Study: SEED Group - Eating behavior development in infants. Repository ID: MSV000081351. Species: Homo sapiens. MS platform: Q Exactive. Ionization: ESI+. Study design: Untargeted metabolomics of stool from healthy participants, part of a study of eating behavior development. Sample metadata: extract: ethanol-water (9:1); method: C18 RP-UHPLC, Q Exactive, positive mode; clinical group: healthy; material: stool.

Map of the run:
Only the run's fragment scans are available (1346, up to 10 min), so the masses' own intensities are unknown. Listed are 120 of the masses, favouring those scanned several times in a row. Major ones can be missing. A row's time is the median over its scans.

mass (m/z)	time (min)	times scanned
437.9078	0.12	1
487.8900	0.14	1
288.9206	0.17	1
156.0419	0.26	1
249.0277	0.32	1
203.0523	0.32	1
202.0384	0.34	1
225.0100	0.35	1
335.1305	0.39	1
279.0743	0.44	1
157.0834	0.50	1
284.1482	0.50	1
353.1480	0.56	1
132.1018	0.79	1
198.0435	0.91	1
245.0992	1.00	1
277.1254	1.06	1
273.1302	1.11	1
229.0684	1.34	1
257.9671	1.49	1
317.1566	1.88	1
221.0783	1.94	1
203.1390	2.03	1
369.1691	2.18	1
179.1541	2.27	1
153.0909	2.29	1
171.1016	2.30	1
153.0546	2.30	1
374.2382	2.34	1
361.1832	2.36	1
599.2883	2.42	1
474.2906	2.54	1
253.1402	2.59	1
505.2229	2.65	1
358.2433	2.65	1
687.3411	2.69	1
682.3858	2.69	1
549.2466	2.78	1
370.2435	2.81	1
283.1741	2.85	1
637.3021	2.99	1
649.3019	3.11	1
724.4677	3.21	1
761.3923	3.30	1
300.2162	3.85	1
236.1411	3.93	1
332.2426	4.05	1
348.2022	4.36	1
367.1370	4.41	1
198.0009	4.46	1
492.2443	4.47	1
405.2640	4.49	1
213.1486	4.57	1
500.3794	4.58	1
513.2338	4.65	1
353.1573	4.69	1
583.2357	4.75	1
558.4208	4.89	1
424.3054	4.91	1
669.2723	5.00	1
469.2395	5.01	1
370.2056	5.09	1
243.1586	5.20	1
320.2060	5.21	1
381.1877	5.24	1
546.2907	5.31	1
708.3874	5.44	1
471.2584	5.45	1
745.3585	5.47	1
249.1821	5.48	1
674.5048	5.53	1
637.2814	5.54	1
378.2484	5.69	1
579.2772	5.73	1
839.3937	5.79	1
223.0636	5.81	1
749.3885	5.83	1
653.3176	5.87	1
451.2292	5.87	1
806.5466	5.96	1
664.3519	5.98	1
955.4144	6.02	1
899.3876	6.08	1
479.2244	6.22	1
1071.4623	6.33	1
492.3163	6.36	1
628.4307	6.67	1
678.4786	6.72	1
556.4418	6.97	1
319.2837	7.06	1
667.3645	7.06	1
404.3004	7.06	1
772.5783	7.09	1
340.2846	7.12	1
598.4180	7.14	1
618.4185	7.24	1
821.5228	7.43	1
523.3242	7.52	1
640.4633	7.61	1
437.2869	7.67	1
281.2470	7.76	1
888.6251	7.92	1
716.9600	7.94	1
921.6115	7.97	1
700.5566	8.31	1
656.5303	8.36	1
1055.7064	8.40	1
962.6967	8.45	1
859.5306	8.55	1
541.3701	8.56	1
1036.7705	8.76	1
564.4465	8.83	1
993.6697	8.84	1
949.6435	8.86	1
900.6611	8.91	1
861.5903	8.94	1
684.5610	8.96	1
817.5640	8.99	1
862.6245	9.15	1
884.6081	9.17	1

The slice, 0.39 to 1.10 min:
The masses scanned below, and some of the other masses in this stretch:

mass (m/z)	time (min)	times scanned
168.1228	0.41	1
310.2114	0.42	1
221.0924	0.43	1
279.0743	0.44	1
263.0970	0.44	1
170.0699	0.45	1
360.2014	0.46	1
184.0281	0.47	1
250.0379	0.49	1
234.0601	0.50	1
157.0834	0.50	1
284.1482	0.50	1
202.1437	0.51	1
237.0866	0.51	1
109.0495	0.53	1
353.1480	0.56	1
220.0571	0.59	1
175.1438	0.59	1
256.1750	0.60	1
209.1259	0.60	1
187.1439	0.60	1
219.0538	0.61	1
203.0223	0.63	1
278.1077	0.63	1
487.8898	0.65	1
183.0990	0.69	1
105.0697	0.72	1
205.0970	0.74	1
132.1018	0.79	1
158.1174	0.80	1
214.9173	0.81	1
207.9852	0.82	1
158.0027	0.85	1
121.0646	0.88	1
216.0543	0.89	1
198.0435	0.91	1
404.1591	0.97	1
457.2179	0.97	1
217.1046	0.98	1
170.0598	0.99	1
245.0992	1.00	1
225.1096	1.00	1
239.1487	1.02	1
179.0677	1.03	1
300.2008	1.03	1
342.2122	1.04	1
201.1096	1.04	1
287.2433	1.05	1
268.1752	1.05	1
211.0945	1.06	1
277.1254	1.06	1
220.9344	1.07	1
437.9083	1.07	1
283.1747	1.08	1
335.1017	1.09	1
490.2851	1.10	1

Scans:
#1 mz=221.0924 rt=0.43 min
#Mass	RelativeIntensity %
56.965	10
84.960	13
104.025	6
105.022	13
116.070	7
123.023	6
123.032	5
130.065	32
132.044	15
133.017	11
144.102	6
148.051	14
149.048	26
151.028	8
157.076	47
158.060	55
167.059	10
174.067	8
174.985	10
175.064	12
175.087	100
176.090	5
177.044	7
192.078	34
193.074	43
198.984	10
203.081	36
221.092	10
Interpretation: Ion formula probably C11H13N2O3+. Confidence 0.87.
Annotated peaks: 221.092: C11H13N2O3+ (precursor); 203.081: C11H11N2O2+ (H2O lost); 193.074: C10H11NO3+•; 175.087: C10H11N2O+ (CH2O2 lost); 167.059: C8H9NO3+•; 158.060: C10H8NO+ (CH5NO2 lost); 157.076: C10H9N2+ (CH2O2 + H2O lost); 149.048: C8H7NO2+•; 148.051: C9H8O2+•; 132.044: C8H6NO+ (C3H7NO2 lost); 130.065: C9H8N+ (C2H5NO3 lost); 116.070: C5H10NO2+

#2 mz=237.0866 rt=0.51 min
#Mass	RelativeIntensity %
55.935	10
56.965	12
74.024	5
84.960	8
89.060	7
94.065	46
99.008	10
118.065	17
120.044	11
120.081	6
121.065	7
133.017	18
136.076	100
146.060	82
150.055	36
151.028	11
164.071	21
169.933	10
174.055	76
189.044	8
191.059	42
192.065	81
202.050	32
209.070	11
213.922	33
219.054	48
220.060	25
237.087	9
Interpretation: Level 3: C11H12N2O4 | [M+H]+ | Formylkynurenine or isomer | NC(CC(=O)c1ccccc1NC=O)C(=O)O.
Annotated peaks: 237.087: C11H13N2O4+ (precursor); 220.060: C11H10NO4+ (NH3 lost); 202.050: C11H8NO3+ (H2O + NH3 lost); 192.065: C10H10NO3+ (CH3NO lost); 174.055: C10H8NO2+ (CH5NO2 lost); 164.071: C9H10NO2+ (C2H3NO2 lost); 150.055: C8H8NO2+ (C3H5NO2 lost); 146.060: C9H8NO+ (C2H5NO3 lost); 136.076: C8H10NO+; 120.044: C7H6NO+; 118.065: C8H8N+; 99.008: C4H3O3+; 94.065: C6H8N+; 74.024: C2H4NO2+

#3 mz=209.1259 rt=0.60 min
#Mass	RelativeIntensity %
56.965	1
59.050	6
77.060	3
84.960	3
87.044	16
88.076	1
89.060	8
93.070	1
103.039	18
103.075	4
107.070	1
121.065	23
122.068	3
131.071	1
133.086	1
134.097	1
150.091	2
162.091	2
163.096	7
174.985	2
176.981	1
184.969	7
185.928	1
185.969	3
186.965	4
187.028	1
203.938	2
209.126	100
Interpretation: Best structure, with high confidence: N-(5-acetamidopentyl)acetamide, CC(=O)NCCCCCNC(C)=O (C9H18N2O2, [M+Na]+). Confidence 0.93. Likely class: Carboxylic acids and derivatives. This ion alone may not settle the call.
Annotated peaks: 209.126: C9H18N2NaO2+ (precursor); 150.091: C9H12NO+; 121.065: C8H9O+; 103.075: C5H11O2+; 93.070: C7H9+; 88.076: C4H10NO+ (piece *CCNC(C)=O); 87.044: C4H7O2+; 77.060: C3H9O2+; 59.050: C3H7O+

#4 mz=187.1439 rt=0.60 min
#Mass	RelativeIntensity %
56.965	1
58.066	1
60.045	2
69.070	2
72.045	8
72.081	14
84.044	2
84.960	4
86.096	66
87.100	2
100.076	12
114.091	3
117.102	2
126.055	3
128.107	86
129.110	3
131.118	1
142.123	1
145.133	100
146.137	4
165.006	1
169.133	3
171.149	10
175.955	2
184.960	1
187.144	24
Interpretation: Elutes with scan 3, and together they fit one molecule, C9H18N2O2, as [M+Na]+ there and [M+H]+ here. Level 2: N-(5-acetamidopentyl)acetamide | C9H18N2O2 | [M+H]+ | CC(=O)NCCCCCNC(C)=O.
Annotated peaks: 187.144: C9H19N2O2+ (precursor); 169.133: C9H17N2O+ (H2O lost); 145.133: C7H17N2O+ (C2H2O lost); 142.123: C8H16NO+ (CH3NO lost); 131.118: C6H15N2O+ (C3H4O lost); 128.107: C7H14NO+ (piece *CCCCCNC(C)=O); 114.091: C6H12NO+ (piece *CCCCNC(C)=O); 100.076: C5H10NO+ (piece *CCCNC(C)=O); 86.096: C5H12N+; 84.044: C4H6NO+; 72.081: C4H10N+; 72.045: C3H6NO+; 69.070: C5H9+; 60.045: C2H6NO+

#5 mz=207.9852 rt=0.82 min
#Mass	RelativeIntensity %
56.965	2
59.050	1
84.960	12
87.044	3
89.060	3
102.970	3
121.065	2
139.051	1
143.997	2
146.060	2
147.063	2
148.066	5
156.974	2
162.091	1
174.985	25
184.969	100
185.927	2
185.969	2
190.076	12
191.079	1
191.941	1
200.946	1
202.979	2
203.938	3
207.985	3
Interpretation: Reads as inorganic or metal-containing ion. Confidence 0.80.

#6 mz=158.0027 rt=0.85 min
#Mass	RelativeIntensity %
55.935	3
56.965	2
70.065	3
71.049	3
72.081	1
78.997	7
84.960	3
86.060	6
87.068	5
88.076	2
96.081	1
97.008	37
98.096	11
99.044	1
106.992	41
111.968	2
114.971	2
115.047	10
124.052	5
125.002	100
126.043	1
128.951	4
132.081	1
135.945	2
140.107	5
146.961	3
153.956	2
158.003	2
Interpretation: No formula scored well. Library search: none.

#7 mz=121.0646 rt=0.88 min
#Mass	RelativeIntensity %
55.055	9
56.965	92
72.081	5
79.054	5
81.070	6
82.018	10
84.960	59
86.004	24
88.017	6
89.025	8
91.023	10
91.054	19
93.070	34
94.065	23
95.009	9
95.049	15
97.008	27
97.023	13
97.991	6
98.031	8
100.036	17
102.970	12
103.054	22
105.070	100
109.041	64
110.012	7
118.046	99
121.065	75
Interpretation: Composition C8H9O+; not identified further. Some main peaks are unassigned, so the spectrum may be mixed.

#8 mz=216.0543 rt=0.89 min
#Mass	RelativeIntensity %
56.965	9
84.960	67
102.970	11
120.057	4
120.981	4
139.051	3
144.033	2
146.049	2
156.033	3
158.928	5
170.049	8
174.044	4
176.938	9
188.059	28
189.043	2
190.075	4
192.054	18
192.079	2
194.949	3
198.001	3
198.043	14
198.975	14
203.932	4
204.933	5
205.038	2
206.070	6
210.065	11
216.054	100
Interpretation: Probably not a sample metabolite as such: calcium adduct ion, CaC7H14NO4+. Confidence 0.62.

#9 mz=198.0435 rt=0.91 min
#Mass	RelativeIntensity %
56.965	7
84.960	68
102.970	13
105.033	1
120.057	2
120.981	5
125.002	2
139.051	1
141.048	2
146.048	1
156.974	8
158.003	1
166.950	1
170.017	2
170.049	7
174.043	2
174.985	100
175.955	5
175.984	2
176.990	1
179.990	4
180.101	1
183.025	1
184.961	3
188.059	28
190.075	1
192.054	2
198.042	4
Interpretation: Probably not a sample metabolite as such: calcium adduct ion, CaC7H12NO3+. Confidence 0.57.

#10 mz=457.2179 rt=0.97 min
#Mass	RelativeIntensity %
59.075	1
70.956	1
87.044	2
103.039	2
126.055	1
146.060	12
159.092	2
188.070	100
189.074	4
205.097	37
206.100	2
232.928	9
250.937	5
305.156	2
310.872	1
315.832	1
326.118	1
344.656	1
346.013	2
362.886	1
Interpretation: Ion formula probably C21H33N2O9+. A better scan would help confirm this. Confidence 0.76.
Annotated peaks: 205.097: C11H13N2O2+; 188.070: C11H10NO2+; 146.060: C9H8NO+

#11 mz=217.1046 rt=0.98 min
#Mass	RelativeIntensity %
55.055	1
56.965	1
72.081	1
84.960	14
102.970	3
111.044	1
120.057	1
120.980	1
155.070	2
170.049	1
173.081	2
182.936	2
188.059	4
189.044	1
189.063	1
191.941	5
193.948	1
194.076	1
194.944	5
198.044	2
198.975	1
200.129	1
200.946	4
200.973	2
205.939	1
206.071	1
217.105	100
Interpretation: Reads as inorganic or metal-containing ion. Confidence 0.80.

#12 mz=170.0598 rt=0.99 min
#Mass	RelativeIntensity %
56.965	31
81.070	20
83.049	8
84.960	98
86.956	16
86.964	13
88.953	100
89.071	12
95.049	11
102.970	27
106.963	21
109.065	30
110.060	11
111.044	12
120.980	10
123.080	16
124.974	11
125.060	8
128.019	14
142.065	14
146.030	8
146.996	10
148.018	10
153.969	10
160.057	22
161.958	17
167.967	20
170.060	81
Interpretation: Ion formula probably C11H8NO+. A better scan would help confirm this. Some main peaks are unassigned, so the spectrum may be mixed.

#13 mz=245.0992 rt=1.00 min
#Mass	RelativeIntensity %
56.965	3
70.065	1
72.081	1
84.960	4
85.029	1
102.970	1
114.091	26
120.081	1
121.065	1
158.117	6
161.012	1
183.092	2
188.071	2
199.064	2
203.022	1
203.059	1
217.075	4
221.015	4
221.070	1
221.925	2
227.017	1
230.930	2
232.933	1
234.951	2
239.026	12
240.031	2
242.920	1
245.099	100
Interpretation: Ion formula probably C9H18NaO6+. This ion alone may not settle the call.

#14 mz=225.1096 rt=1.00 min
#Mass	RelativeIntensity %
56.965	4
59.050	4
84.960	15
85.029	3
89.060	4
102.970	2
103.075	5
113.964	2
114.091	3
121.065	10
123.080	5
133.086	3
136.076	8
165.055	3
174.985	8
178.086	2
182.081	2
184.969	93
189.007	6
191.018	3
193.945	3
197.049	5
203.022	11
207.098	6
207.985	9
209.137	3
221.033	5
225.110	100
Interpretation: Ion formula probably C10H18NaO4+. This ion alone may not settle the call. Some main peaks are unassigned, so the spectrum may be mixed.

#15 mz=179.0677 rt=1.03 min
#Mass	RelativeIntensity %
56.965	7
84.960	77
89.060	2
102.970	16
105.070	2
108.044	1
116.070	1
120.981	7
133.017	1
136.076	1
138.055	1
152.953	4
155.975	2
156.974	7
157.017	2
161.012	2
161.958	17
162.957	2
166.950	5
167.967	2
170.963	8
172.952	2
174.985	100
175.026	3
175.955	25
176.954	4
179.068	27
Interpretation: Composition C8H12NaO3+; not identified further. This ion alone may not settle the call. Some main peaks are unassigned, so the spectrum may be mixed.

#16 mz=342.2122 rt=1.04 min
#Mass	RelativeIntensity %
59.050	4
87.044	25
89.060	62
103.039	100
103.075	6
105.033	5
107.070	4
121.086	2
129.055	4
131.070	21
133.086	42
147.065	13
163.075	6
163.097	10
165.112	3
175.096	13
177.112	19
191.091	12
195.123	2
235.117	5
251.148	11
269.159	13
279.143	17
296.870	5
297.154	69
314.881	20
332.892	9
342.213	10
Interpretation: Tentatively CCOC(=O)COCCOCCOCCOCCOCCO or a related isomer (C14H28O8, [M+NH4]+). Confidence 0.51.
Annotated peaks: 342.213: C14H32NO8+ (precursor); 297.154: C12H25O8+ (C2H7N lost); 279.143: C12H23O7+; 269.159: C11H25O7+ (C3H7NO lost); 251.148: C11H23O6+ (C3H9NO2 lost); 177.112: C8H17O4+; 175.096: C8H15O4+; 163.097: C7H15O4+; 163.075: C10H11O2+; 147.065: C6H11O4+; 131.070: C6H11O3+; 129.055: C6H9O3+; 105.033: C7H5O+; 103.075: C5H11O2+; 103.039: C4H7O3+; 89.060: C4H9O2+; 87.044: C4H7O2+
Ranked candidates for C14H28O8 [M+NH4]+: 42% CCOC(=O)COCCOCCOCCOCCOCCO; 58% not listed

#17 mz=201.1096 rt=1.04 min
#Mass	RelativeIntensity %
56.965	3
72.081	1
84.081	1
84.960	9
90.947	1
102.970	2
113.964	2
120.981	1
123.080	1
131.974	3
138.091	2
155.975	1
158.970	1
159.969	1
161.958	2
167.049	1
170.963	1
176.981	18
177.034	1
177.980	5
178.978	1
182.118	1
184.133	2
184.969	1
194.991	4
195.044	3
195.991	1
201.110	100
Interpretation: By mass alone: 84.081 C5H10N+, 72.081 C4H10N+. No formula scored well. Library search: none.

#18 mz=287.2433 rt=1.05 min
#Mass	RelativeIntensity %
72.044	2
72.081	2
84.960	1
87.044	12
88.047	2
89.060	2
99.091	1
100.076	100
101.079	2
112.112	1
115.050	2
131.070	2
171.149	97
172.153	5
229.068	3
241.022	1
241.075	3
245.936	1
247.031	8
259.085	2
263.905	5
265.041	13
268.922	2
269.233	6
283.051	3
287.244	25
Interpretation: [M+H]+ of C14H30N4O2, probably N1,N12-Diacetylspermine, CC(=O)NCCCNCCCCNCCCNC(C)=O. Confidence 0.71. Likely class: Carboximidic acids and derivatives.
Annotated peaks: 287.244: C14H31N4O2+ (precursor); 269.233: C14H29N4O+ (H2O lost); 171.149: C9H19N2O+ (piece *CCCCNCCCNC(C)=O); 100.076: C5H10NO+ (piece *CCCNC(C)=O); 87.044: C4H7O2+
Ranked candidates for C14H30N4O2 [M+H]+: 71% N1,N12-Diacetylspermine, CC(=O)NCCCNCCCCNCCCNC(C)=O; 29% not listed

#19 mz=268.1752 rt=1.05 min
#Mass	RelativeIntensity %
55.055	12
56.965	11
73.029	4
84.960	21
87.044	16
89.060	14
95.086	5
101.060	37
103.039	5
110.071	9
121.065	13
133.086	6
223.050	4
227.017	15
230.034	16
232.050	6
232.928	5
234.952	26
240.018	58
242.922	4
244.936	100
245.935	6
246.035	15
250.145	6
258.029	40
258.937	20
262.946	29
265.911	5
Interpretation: Ion formula probably C11H26NO6+. This ion alone may not settle the call. Some main peaks are unassigned, so the spectrum may be mixed.

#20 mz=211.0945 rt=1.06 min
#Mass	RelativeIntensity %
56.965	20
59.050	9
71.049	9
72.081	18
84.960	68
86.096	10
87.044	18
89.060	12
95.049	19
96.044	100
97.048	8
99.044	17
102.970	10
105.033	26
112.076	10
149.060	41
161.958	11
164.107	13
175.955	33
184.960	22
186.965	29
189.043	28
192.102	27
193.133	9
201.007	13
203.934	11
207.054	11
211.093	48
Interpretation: By mass alone: 99.044 C5H7O2+, 95.049 C6H7O+, 89.060 C4H9O2+, 87.044 C4H7O2+, 72.081 C4H10N+, 71.049 C4H7O+, 59.050 C3H7O+. No formula scored well. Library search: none.

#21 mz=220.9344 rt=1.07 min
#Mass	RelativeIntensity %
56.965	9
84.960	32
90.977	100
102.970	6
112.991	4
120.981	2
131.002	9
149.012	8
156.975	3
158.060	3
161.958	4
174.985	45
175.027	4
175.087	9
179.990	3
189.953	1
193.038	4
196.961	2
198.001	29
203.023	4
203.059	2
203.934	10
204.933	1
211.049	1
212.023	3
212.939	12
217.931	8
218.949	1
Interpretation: Reads as inorganic or metal-containing ion. Confidence 0.80.

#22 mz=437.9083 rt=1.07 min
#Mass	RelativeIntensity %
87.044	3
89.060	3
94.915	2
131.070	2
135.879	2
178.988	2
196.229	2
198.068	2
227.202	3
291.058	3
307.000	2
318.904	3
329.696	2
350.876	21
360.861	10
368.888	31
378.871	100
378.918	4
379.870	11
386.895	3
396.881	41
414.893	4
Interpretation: Reads as inorganic or metal-containing ion. Confidence 0.80.

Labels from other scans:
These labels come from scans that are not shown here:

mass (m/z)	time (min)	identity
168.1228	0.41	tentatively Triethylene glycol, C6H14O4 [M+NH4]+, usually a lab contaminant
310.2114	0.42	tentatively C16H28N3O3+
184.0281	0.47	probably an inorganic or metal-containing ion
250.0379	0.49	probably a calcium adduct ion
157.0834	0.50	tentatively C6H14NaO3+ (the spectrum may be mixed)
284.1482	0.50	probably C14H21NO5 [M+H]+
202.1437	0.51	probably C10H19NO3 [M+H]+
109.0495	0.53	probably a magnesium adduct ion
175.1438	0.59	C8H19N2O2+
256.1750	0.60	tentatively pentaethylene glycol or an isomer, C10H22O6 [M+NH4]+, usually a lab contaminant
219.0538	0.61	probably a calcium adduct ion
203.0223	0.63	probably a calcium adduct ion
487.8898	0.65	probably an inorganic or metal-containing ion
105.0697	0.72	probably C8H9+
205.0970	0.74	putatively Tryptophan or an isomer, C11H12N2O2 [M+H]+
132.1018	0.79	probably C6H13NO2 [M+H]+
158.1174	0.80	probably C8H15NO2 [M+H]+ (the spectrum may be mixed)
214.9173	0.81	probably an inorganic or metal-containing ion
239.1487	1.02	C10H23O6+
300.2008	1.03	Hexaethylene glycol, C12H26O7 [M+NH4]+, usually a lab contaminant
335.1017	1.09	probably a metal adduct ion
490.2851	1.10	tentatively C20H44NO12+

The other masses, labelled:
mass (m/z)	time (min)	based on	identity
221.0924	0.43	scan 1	tentatively C11H13N2O3+
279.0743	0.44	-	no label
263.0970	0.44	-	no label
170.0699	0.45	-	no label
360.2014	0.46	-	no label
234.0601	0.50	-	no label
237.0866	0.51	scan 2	tentatively Formylkynurenine or an isomer, C11H12N2O4 [M+H]+
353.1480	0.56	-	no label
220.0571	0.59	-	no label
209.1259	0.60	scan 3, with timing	probably [M+Na]+ of the molecule that gives 187.1439 (putatively N-(5-acetamidopentyl)acetamide)
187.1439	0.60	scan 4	putatively N-(5-acetamidopentyl)acetamide, C9H18N2O2 [M+H]+
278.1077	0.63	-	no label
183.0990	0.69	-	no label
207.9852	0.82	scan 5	probably an inorganic or metal-containing ion
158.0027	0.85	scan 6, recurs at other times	no label (perhaps background, or a peak's tail)
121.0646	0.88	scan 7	probably C8H9O+ (the spectrum may be mixed)
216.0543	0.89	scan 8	probably a calcium adduct ion
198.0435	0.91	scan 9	probably a calcium adduct ion
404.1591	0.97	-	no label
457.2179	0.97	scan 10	tentatively C21H33N2O9+
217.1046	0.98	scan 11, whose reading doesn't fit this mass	no label
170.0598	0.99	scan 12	tentatively C11H8NO+ (the spectrum may be mixed)
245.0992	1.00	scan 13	tentatively C9H18NaO6+
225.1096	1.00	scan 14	tentatively C10H18NaO4+ (the spectrum may be mixed)
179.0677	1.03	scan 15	probably C8H12NaO3+ (the spectrum may be mixed)
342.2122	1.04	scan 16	tentatively CCOC(=O)COCCOCCOCCOCCOCCO or an isomer, C14H28O8 [M+NH4]+, usually a lab contaminant
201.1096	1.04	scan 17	no label
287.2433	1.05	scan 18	likely N1,N12-Diacetylspermine, C14H30N4O2 [M+H]+
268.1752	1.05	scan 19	tentatively C11H26NO6+ (the spectrum may be mixed)
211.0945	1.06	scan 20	no label
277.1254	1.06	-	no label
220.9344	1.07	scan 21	probably an inorganic or metal-containing ion
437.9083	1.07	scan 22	probably an inorganic or metal-containing ion
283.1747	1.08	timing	probably [M+H]+ of the molecule that gives 300.2008 (Hexaethylene glycol), usually a lab contaminant

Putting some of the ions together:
- At 0.60 min, 2 masses probably come from one molecule, putatively N-(5-acetamidopentyl)acetamide (C9H18N2O2): 187.1439 [M+H]+ and 209.1259 [M+Na]+.
- At 1.03 min, 2 masses probably come from one molecule, Hexaethylene glycol (C12H26O7), usually a lab contaminant: 300.2008 [M+NH4]+ and 283.1747 [M+H]+.